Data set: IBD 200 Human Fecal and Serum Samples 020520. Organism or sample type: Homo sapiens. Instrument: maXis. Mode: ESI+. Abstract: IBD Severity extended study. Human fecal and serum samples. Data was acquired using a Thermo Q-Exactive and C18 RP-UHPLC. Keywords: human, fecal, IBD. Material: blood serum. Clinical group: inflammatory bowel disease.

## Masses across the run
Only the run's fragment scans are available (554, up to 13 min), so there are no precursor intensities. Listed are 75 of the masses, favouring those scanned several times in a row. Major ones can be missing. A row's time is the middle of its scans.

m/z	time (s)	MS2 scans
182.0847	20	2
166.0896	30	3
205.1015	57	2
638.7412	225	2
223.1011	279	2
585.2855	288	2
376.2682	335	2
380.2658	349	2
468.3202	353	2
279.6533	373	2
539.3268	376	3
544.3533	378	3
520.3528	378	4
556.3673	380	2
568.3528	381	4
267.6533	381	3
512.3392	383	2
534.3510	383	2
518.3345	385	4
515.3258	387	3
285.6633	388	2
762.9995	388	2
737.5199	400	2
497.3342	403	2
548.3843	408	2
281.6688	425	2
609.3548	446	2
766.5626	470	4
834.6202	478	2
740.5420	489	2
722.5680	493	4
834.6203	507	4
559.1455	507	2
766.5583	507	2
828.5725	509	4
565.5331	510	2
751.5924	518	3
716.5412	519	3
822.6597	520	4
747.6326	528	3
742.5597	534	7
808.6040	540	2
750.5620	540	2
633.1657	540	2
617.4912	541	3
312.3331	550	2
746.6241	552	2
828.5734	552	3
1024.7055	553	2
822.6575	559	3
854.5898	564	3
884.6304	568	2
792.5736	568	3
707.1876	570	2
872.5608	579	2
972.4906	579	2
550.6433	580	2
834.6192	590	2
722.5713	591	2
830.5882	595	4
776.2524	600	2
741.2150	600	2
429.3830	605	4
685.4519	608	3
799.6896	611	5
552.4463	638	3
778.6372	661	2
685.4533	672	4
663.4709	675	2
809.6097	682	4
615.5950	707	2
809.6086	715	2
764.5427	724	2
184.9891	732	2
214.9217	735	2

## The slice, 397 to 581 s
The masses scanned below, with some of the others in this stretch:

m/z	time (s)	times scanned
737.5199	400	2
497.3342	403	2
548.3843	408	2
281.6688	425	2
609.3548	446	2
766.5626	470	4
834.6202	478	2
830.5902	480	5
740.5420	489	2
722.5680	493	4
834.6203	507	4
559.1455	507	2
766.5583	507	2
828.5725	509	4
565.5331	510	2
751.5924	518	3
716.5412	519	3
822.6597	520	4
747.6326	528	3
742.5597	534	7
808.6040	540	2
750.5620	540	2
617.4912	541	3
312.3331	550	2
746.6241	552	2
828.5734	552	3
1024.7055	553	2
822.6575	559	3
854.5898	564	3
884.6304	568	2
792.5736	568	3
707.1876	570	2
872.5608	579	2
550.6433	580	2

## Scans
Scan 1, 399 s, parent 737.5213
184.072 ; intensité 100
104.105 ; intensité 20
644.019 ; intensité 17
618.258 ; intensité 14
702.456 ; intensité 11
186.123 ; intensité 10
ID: Probably SM 36:6;O3, C41H73N2O7P, as [M+H]+.
Peak formulas, by exact mass:
- m/z 104.105 C5H14NO+

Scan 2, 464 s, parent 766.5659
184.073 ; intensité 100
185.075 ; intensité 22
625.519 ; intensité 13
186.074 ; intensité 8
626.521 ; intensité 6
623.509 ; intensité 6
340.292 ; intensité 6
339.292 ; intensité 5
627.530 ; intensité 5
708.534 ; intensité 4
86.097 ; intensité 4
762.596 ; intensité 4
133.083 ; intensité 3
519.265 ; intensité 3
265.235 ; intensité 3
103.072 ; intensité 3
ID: Ion C40H81NO10P+, likely [M+H]+ of C40H80NO10P; structure open. Class: Glycerophospholipids.
Peak formulas, by exact mass:
- m/z 86.097 C5H12N+
- m/z 186.074 C8H12NO4+
- m/z 625.519 C34H74O7P+

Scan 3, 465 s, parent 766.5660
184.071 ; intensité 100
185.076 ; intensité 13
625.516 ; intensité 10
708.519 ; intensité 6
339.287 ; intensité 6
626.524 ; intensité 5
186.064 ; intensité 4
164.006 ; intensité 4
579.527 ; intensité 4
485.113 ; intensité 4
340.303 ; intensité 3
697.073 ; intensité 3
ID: Ion C40H81NO10P+, likely [M+H]+ of C40H80NO10P; structure open. Class: Glycerophospholipids. A better scan would help confirm this.
Peak formulas, by exact mass:
- m/z 339.287 C21H39O3+
- m/z 625.516 C34H74O7P+
- m/z 626.524 C37H73NO4P+
- m/z 708.519 C37H75NO9P+ (loss of C3H6O)

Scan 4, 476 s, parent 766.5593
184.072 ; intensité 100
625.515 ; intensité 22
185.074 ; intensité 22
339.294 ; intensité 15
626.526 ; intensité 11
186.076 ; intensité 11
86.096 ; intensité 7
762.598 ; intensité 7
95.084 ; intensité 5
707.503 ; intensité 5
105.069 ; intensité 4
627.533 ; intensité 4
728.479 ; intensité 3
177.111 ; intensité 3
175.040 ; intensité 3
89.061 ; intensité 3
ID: Tentative composition C40H81NO10P+. A better scan would help confirm this.
Peak formulas, by exact mass:
- m/z 86.096 C5H12N+
- m/z 95.084 C7H11+
- m/z 105.069 C8H9+
- m/z 625.515 C34H74O7P+
- m/z 626.526 C37H73NO4P+

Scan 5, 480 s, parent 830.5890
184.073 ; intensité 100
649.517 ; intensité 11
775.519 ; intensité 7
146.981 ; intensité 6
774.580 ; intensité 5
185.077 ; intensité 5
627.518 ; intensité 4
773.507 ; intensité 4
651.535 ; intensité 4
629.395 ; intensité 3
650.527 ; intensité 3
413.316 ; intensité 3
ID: Tentative composition C45H85NO10P+.

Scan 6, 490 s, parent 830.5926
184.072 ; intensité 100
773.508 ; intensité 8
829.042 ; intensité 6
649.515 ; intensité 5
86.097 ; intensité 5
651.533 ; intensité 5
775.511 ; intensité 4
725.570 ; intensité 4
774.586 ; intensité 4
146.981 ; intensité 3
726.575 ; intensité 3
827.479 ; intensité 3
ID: Tentative composition C45H85NO10P+.
Peak formulas, by exact mass:
- m/z 86.097 C5H12N+
- m/z 725.570 C39H82O9P+

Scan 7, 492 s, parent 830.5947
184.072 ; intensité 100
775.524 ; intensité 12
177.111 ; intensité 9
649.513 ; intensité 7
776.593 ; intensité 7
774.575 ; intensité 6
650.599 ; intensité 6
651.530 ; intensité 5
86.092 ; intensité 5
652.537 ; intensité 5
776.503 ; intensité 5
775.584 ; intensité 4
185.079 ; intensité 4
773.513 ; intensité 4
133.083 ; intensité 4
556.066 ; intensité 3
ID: Tentative composition C45H85NO10P+.
Peak formulas, by exact mass:
- m/z 185.079 C9H13O4+
- m/z 775.584 C43H84O9P+ (loss of C2HNO)

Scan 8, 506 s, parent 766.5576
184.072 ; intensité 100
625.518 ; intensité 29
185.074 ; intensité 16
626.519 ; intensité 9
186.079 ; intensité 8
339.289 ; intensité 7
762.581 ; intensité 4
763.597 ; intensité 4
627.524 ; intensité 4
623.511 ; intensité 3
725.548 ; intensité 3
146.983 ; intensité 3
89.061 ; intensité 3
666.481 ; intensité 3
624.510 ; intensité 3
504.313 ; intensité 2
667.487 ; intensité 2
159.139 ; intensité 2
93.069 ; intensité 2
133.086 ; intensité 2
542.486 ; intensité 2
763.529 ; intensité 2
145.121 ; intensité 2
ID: Ion C40H81NO10P+, likely [M+H]+ of C40H80NO10P; structure open. Class: Glycerophospholipids. A better scan would help confirm this.
Peak formulas, by exact mass:
- m/z 339.289 C21H39O3+
- m/z 625.518 C34H74O7P+

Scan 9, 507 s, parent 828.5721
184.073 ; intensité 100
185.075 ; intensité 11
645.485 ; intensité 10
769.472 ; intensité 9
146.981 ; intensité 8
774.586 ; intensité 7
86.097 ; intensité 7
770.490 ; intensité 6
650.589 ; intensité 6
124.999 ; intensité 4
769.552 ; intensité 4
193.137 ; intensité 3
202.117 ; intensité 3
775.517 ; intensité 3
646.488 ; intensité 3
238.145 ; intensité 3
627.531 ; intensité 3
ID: Tentative composition C45H83NO10P+.
Peak formulas, by exact mass:
- m/z 86.097 C5H12N+
- m/z 770.490 C41H73NO10P+ (loss of C4H10)

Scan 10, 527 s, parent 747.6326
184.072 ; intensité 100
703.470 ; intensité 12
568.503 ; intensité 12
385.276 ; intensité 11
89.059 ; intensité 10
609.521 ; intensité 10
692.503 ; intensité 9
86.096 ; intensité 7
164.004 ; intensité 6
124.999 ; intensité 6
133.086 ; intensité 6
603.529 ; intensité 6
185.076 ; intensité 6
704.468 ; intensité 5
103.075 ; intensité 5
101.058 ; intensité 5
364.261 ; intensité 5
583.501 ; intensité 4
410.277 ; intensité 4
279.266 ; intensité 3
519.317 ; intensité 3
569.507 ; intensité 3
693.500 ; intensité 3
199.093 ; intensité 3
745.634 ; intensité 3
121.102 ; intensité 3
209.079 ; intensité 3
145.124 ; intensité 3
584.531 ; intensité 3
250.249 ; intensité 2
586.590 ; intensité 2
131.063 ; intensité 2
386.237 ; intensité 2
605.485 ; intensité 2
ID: A weak lead: SM 37:0;O2, C42H87N2O6P, [M+H]+.
Peak formulas, by exact mass:
- m/z 86.096 C5H12N+
- m/z 103.075 C5H11O2+
- m/z 609.521 C34H74O6P+

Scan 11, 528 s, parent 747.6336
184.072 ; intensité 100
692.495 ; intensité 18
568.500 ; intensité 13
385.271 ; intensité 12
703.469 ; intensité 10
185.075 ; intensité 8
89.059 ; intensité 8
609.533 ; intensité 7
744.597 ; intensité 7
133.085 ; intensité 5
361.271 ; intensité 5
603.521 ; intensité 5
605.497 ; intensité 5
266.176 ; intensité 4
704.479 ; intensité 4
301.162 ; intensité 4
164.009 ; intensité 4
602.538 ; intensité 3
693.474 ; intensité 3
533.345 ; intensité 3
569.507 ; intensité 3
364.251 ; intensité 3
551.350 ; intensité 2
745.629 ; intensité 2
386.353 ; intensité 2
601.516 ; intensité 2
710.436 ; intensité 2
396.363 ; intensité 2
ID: A weak lead: SM 37:0;O2, C42H87N2O6P, [M+H]+.
Peak formulas, by exact mass:
- m/z 605.497 C33H70N2O5P+
- m/z 609.533 C33H74N2O5P+

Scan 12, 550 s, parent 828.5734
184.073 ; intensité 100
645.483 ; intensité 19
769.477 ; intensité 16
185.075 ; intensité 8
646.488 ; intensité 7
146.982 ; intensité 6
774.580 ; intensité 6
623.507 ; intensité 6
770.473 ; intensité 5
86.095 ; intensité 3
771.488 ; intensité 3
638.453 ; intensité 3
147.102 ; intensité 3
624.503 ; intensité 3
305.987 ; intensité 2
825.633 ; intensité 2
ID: Tentative composition C45H83NO10P+.
Peak formulas, by exact mass:
- m/z 146.982 C4H4O4P+

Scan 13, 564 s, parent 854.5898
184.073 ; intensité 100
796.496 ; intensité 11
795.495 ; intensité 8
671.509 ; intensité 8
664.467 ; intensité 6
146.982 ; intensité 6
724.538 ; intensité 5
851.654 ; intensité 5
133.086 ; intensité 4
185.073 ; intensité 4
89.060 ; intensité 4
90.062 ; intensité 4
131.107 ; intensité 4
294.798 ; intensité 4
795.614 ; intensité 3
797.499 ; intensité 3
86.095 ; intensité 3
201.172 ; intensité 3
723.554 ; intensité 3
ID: A weak lead: PS 41:4, C47H84NO10P, [M+H]+.
Peak formulas, by exact mass:
- m/z 664.467 C38H67NO6P+

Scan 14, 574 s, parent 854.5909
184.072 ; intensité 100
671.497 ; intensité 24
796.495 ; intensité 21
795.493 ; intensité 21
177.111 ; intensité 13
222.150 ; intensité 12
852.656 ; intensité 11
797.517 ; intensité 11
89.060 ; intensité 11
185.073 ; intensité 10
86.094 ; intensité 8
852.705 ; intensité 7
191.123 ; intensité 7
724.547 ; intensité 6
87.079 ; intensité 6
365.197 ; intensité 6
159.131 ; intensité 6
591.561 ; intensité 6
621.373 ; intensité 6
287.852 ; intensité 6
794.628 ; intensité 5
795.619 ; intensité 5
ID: Tentative composition C45H86NNaO10P+. Another ion of the same compound would help confirm this.
Peak formulas, by exact mass:
- m/z 87.079 C5H11O+

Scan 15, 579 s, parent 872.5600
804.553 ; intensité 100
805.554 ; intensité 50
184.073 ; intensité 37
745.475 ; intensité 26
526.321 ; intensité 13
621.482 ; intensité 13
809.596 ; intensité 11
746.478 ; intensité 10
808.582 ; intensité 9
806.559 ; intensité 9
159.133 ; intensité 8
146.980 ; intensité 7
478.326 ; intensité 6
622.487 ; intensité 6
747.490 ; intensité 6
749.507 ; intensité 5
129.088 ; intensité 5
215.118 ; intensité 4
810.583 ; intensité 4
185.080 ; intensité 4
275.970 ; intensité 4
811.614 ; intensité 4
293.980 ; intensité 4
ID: Tentative composition C48H84KNO8P+.
Peak formulas, by exact mass:
- m/z 805.554 C45H83KO7P+ (loss of C3HNO)

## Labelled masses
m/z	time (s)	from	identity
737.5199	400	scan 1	likely SM 36:6;O3, C41H73N2O7P [M+H]+
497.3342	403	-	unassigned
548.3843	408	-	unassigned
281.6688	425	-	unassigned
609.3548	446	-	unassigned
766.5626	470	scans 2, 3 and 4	probably C40H80NO10P [M+H]+
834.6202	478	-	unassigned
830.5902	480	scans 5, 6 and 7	tentatively C45H85NO10P+
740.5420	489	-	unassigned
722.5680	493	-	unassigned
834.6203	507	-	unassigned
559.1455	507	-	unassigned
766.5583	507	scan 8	probably C40H80NO10P [M+H]+
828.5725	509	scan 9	tentatively C45H83NO10P+
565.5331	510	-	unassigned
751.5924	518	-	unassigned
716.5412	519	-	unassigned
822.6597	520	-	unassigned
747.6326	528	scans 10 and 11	tentatively SM 37:0;O2, C42H87N2O6P [M+H]+
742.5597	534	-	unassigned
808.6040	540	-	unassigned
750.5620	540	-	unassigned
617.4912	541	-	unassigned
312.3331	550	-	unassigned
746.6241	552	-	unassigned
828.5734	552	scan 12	tentatively C45H83NO10P+
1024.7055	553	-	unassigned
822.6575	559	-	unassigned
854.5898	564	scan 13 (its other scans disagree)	tentatively PS 41:4, C47H84NO10P [M+H]+
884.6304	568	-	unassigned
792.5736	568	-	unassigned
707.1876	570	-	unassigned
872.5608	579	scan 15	tentatively C48H84KNO8P+
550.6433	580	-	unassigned